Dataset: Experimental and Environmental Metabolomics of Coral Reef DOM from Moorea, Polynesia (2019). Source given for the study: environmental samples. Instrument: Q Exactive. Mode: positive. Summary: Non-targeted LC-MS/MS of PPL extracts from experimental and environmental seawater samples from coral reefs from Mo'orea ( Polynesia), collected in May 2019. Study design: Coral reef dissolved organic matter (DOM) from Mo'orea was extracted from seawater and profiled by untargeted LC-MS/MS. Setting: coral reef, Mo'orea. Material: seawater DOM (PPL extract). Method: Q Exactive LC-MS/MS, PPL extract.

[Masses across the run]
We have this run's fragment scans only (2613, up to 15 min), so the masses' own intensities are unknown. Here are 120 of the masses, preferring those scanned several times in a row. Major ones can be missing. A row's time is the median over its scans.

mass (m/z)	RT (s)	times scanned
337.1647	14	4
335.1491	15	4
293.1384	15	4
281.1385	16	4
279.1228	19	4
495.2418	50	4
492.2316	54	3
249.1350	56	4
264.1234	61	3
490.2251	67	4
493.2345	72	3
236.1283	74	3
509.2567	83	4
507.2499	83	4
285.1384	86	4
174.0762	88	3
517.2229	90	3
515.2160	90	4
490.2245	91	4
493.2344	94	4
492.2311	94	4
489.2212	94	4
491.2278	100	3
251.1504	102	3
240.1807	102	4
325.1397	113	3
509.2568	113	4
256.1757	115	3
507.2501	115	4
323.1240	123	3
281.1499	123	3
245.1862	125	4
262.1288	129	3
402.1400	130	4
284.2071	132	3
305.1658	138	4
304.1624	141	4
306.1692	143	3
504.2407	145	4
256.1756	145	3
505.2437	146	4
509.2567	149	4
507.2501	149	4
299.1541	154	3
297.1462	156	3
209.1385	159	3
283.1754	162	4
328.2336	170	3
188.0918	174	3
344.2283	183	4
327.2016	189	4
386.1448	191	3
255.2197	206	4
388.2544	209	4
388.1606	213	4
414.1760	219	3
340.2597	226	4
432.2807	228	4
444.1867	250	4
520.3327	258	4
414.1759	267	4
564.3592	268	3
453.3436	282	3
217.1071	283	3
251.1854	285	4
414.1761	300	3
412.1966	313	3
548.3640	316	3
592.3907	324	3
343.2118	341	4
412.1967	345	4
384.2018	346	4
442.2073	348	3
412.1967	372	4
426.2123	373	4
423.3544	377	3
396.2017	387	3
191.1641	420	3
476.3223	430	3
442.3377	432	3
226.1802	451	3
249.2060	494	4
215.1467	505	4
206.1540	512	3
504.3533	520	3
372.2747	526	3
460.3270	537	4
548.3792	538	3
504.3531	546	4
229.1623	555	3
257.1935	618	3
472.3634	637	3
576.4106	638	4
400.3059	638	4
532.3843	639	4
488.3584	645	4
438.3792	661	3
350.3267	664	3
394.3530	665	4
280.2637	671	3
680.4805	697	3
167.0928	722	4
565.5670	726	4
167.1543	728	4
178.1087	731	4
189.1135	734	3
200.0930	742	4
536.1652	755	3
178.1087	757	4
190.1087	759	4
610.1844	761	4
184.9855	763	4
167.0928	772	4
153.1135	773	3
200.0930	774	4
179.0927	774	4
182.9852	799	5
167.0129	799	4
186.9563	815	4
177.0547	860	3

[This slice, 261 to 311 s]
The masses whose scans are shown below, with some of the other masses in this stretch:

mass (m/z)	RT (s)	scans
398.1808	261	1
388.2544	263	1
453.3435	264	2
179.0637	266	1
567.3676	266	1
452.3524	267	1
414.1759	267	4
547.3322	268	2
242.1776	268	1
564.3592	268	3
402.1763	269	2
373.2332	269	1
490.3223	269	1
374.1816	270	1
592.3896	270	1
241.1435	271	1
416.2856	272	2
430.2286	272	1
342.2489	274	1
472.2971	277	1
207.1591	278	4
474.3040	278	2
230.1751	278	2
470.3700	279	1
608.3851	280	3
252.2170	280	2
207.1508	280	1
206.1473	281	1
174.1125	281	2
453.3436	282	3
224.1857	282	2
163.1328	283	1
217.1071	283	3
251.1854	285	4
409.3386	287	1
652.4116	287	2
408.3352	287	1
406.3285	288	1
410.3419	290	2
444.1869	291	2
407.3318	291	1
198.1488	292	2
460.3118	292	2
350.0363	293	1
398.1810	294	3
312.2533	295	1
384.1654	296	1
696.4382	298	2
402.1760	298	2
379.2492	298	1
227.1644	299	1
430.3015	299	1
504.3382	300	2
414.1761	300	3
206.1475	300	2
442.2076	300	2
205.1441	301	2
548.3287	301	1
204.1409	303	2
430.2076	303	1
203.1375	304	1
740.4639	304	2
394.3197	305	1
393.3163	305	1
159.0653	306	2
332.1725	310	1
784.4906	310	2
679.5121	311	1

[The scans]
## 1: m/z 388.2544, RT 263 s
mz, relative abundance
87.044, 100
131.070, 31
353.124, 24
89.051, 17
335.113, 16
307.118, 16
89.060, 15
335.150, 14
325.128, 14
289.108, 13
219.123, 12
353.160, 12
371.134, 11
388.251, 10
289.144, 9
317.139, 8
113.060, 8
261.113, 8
Tentatively Octaethylene glycol, OCCOCCOCCOCCOCCOCCOCCOCCO (C16H34O9, [M+NH4]+).

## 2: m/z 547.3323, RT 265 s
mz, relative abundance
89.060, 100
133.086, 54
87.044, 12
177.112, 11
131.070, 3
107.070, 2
[M+H]+ of C24H50O13, probably dodecaethylene glycol, OCCOCCOCCOCCOCCOCCOCCOCCOCCOCCOCCOCCO. (p = 0.84). Likely class: Organooxygen compounds.
Structure candidates for C24H50O13 [M+H]+, most likely first: dodecaethylene glycol, OCCOCCOCCOCCOCCOCCOCCOCCOCCOCCOCCOCCO: 84%; not listed: 16%
Annotated peaks: 87.044 = C4H7O2+; 89.060 = C4H9O2+ (piece *CCOCCO); 133.086 = C6H13O3+ (piece *CCOCCOCCO); 177.112 = C8H17O4+ (piece *CCOCCOCCOCCO)

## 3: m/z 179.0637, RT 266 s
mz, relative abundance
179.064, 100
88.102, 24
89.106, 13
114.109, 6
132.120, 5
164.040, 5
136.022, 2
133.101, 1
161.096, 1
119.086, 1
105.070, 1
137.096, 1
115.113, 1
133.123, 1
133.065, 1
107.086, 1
Tentative composition C9H11N2S+. The call may need more than this one scan.

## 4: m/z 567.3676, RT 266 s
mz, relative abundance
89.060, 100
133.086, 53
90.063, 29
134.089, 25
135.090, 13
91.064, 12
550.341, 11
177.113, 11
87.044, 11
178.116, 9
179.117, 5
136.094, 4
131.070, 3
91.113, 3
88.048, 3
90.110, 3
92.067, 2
Precursor loses NH3 to 550.341. Small ions: 133.086 C6H13O3+, 89.060 C4H9O2+, 87.044 C4H7O2+. No formula scored well. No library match.

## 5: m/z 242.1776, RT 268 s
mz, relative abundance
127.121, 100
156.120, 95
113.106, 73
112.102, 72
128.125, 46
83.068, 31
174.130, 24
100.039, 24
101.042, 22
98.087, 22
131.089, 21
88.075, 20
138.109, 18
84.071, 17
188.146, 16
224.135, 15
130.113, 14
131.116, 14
Precursor loses 3 H2O to 188.146. No formula scored well. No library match.

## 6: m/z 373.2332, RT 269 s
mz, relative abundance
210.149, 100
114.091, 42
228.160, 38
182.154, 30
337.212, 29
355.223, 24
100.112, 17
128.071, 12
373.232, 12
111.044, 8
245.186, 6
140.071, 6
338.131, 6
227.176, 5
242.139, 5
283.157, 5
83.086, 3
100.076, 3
[M+H]+ of C18H32N2O6; a weak lead is O=C(O)CCCCC(=O)NCCCCCCNC(=O)CCCCC(=O)O or something close to it. (p = 0.51). Likely class: Carboxylic acids and derivatives.
Structure candidates for C18H32N2O6 [M+H]+, most likely first: O=C(O)CCCCC(=O)NCCCCCCNC(=O)CCCCC(=O)O: 25%; not listed: 75%
Annotated peaks: 100.112 = C6H14N+; 111.044 = C6H7O2+; 114.091 = C6H12NO+; 128.071 = C6H10NO2+; 140.071 = C7H10NO2+; 182.154 = C11H20NO+; 210.149 = C12H20NO2+; 227.176 = C12H23N2O2+; 228.160 = C12H22NO3+; 242.139 = C12H20NO4+; 245.186 = C12H25N2O3+; 337.212 = C18H29N2O4+ (loss of 2 H2O); 355.223 = C18H31N2O5+ (loss of H2O); 373.232 = C18H33N2O6+ precursor

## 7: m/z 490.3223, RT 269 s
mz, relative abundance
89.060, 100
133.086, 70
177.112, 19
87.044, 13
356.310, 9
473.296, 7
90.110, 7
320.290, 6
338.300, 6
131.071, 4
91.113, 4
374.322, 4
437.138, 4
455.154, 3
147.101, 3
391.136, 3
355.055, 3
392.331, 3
Ion C21H48NO11+, likely [M+NH4]+ of C21H44O11; structure open. (p = 0.94).
Annotated peaks: 87.044 = C4H7O2+; 89.060 = C4H9O2+; 131.071 = C6H11O3+; 133.086 = C6H13O3+; 177.112 = C8H17O4+; 473.296 = C21H45O11+ (loss of NH3)

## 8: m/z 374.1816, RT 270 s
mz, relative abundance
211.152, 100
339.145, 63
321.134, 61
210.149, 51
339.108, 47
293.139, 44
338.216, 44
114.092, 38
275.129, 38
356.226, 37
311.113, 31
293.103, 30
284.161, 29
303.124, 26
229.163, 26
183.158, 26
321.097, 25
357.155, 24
Ion formula C17H28NO8+; adduct and structure open. (p = 0.99).
Annotated peaks: 210.149 = C12H20NO2+; 275.129 = C16H19O4+; 293.103 = C15H17O6+; 293.139 = C16H21O5+; 303.124 = C17H19O5+; 311.113 = C15H19O7+; 321.134 = C17H21O6+ (loss of 2 H2O + NH3); 339.145 = C17H23O7+ (loss of H2O + NH3); 357.155 = C17H25O8+ (loss of NH3)

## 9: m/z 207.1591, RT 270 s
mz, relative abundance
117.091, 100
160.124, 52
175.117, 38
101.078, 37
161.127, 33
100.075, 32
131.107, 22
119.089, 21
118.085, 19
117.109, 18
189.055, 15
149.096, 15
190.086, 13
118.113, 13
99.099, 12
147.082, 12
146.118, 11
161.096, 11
Ion C10H23O4+, likely [M+H]+ of C10H22O4; structure open. Some main peaks are unassigned, so the spectrum may be mixed.

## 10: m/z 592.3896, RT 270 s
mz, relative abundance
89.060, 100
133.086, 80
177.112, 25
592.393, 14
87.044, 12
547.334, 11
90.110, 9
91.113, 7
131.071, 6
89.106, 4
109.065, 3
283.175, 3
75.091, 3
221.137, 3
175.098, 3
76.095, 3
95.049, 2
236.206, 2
Ion C26H58NO13+, likely [M+NH4]+ of C26H54O13; structure open. (p = 0.75).
Annotated peaks: 87.044 = C4H7O2+; 89.060 = C4H9O2+; 131.071 = C6H11O3+; 133.086 = C6H13O3+; 177.112 = C8H17O4+; 547.334 = C24H51O13+ (loss of C2H7N); 592.393 = C26H58NO13+ precursor

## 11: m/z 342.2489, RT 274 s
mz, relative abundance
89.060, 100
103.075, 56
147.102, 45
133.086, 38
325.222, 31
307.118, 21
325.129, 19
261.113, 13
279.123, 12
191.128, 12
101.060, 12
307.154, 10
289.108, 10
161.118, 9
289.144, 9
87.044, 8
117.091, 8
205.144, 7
Ion C15H36NO7+, likely [M+NH4]+ of C15H32O7; structure open. (p = 0.93).
Annotated peaks: 87.044 = C4H7O2+; 89.060 = C4H9O2+; 101.060 = C5H9O2+; 103.075 = C5H11O2+; 117.091 = C6H13O2+; 133.086 = C6H13O3+; 147.102 = C7H15O3+; 161.118 = C8H17O3+; 325.222 = C15H33O7+ (loss of NH3)

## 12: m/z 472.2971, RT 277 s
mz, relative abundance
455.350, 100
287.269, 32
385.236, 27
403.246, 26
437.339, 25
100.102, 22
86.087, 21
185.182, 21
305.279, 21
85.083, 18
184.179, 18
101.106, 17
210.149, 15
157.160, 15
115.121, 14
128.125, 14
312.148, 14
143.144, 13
No formula scored well. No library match.

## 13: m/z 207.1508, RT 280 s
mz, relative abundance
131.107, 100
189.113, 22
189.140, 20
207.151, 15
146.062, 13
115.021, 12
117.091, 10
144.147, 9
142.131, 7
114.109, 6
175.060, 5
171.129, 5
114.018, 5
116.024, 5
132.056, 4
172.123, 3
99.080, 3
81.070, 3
Precursor loses H2O to 189.140. Tentative formulas, best first: C10H24O2P+ 0.18. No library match.

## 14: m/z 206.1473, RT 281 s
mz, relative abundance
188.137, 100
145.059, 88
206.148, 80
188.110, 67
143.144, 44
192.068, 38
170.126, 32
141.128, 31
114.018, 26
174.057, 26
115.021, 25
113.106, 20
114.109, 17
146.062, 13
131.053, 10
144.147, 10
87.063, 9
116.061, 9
Precursor loses H2O to 188.137, 2 H2O to 170.126. No formula scored well. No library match.

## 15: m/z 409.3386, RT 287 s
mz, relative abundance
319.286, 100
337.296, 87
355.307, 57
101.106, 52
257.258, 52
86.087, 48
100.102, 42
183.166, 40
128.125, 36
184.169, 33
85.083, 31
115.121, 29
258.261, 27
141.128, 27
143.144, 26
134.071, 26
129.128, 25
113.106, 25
Precursor loses 3 H2O to 355.307. Small ions: 141.128 C9H17O+, 134.071 C7H8N3+. No formula scored well. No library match.

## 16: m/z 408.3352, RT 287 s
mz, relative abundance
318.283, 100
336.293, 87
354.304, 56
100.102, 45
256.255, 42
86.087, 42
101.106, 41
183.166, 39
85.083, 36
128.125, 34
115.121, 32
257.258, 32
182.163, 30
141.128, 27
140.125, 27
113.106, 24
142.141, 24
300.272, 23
Precursor loses 3 H2O to 354.304. No formula scored well. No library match.

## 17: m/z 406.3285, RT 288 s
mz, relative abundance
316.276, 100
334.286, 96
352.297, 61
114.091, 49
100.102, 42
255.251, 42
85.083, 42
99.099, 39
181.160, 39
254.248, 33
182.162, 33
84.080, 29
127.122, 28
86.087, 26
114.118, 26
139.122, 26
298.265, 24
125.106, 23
Precursor loses 3 H2O to 352.297. Small ions: 114.091 C6H12NO+. No formula scored well. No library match.

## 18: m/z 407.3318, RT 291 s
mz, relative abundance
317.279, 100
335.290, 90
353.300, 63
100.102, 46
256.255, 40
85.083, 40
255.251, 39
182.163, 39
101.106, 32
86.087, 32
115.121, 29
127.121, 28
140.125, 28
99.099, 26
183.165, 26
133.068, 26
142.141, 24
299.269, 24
Precursor loses 3 H2O to 353.300. No formula scored well. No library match.

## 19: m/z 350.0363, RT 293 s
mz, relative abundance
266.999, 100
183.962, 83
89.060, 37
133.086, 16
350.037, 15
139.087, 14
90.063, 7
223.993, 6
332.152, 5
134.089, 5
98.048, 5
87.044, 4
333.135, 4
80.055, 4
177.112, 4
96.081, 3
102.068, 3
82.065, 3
Reads as siloxane background ion. (p = 0.95)

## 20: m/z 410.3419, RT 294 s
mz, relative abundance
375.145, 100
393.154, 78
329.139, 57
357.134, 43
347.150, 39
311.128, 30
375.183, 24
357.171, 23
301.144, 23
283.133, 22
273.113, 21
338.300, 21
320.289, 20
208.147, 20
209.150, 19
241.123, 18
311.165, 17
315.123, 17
No formula scored well. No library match.

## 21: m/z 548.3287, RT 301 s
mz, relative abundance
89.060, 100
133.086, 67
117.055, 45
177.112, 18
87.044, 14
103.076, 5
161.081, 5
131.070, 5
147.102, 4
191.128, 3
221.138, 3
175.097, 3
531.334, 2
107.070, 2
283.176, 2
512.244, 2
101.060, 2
Ion C23H50NO13+, likely [M+NH4]+ of C23H46O13; structure open. (p = 0.96).
Structure candidates for C23H46O13 [M+NH4]+, most likely first: O=C(O)CCOCCOCCOCCOCCOCCOCCOCCOCCOCCOCCO: 20%; COC(=O)COCCOCCOCCOCCOCCOCCOCCOCCOCCOCCO: 12%; O=COCCOCCOCCOCCOCCOCCOCCOCCOCCOCCOCCO (in silico): 11%; not listed: 57%
Annotated peaks: 87.044 = C4H7O2+; 89.060 = C4H9O2+; 103.076 = C5H11O2+; 117.055 = C5H9O3+; 131.070 = C6H11O3+; 133.086 = C6H13O3+; 147.102 = C7H15O3+; 161.081 = C7H13O4+; 177.112 = C8H17O4+

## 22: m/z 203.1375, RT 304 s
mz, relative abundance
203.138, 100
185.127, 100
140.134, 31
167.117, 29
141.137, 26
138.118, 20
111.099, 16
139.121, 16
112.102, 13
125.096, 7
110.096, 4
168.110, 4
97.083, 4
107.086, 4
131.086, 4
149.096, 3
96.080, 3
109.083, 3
Precursor loses H2O to 185.127, 2 H2O to 167.117, CH2O2 + H2O to 139.121. Small ions: 125.096 C8H13O+. No formula scored well. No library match.

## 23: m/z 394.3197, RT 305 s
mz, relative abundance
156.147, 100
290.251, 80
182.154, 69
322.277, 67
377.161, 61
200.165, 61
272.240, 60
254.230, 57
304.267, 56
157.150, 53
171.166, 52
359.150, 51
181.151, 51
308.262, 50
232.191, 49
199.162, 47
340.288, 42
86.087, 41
Precursor loses 3 H2O to 340.288. No formula scored well. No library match.

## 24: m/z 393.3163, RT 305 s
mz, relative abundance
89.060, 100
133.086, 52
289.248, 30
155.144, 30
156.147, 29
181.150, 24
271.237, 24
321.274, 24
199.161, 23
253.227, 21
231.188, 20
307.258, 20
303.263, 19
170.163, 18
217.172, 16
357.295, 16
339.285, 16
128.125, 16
Precursor loses 2 H2O to 357.295, 3 H2O to 339.285. Small ions: 133.086 C6H13O3+, 89.060 C4H9O2+. No formula scored well. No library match.

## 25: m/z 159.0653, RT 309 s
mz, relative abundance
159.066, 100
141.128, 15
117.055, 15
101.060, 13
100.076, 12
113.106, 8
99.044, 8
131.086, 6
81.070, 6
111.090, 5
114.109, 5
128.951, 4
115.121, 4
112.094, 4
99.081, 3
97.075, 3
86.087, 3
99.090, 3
Ion formula C7H11O4+; adduct and structure open. Possibly formed in the source.

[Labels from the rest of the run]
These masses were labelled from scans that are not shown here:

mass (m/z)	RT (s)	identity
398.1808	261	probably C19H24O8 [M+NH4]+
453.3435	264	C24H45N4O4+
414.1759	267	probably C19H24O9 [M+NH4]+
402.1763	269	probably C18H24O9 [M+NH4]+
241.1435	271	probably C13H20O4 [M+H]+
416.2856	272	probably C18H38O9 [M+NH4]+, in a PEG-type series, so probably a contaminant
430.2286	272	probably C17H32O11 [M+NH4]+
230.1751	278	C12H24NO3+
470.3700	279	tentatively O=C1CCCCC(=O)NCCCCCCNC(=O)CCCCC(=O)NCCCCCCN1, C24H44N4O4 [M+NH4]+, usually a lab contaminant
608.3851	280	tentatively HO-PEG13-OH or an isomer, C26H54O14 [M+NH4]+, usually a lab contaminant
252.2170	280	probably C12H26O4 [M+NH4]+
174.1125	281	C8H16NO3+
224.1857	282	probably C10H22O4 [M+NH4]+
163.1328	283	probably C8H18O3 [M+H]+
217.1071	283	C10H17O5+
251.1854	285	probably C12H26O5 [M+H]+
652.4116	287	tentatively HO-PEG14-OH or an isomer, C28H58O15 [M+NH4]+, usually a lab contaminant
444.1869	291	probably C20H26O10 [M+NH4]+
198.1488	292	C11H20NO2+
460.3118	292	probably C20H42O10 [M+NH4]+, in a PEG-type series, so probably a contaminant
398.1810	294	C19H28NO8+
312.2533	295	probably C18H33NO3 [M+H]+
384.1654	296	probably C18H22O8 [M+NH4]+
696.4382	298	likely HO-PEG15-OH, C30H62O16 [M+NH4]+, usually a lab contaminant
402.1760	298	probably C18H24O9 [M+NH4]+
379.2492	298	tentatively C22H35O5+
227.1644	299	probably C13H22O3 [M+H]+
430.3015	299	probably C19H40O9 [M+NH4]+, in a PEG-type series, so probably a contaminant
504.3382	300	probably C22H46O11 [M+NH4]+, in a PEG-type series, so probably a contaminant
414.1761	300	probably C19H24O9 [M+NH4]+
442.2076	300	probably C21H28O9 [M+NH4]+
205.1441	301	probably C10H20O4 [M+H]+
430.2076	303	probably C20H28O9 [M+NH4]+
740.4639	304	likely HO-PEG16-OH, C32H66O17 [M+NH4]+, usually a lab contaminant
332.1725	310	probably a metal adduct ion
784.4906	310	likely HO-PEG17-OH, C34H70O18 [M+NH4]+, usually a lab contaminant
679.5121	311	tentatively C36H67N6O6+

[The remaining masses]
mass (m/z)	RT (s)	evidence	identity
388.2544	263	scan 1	tentatively Octaethylene glycol, C16H34O9 [M+NH4]+, usually a lab contaminant
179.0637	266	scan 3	tentatively C9H11N2S+
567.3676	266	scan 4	not assigned
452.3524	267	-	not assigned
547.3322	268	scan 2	likely dodecaethylene glycol, C24H50O13 [M+H]+, usually a lab contaminant
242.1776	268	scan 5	not assigned
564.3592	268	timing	probably [M+NH4]+ of the molecule that gives 547.3322 (likely dodecaethylene glycol), usually a lab contaminant
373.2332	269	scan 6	tentatively O=C(O)CCCCC(=O)NCCCCCCNC(=O)CCCCC(=O)O or an isomer, C18H32N2O6 [M+H]+, usually a lab contaminant
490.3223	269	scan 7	probably C21H44O11 [M+NH4]+, in a PEG-type series, so probably a contaminant
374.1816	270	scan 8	C17H28NO8+
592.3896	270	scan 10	probably C26H54O13 [M+NH4]+, in a PEG-type series, so probably a contaminant
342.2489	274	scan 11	probably C15H32O7 [M+NH4]+, in a PEG-type series, so probably a contaminant
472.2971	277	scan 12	not assigned
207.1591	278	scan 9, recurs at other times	probably C10H22O4 [M+H]+ (the spectrum may be mixed) (perhaps background, or a peak's tail)
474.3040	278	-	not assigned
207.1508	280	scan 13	not assigned
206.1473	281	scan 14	not assigned
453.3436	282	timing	probably [M+H]+ of the molecule that gives 470.3700 (tentatively O=C1CCCCC(=O)NCCCCCCNC(=O)CCCCC(=O)NCCCCCCN1), usually a lab contaminant
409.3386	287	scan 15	not assigned
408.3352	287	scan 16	not assigned
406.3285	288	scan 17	not assigned
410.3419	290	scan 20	not assigned
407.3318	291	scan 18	not assigned
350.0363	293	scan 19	probably a siloxane background ion
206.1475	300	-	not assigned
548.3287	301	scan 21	probably C23H46O13 [M+NH4]+
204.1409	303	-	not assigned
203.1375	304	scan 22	not assigned
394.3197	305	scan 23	not assigned
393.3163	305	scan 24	not assigned
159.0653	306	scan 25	probably C7H11O4+

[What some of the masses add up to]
- At 268 s, 2 masses probably come from one molecule, likely dodecaethylene glycol (C24H50O13), usually a lab contaminant: 547.3322 [M+H]+ and 564.3592 [M+NH4]+.
- At 279 s, 2 masses probably come from one molecule, tentatively O=C1CCCCC(=O)NCCCCCCNC(=O)CCCCC(=O)NCCCCCCN1 (C24H44N4O4), usually a lab contaminant: 470.3700 [M+NH4]+ and 453.3436 [M+H]+.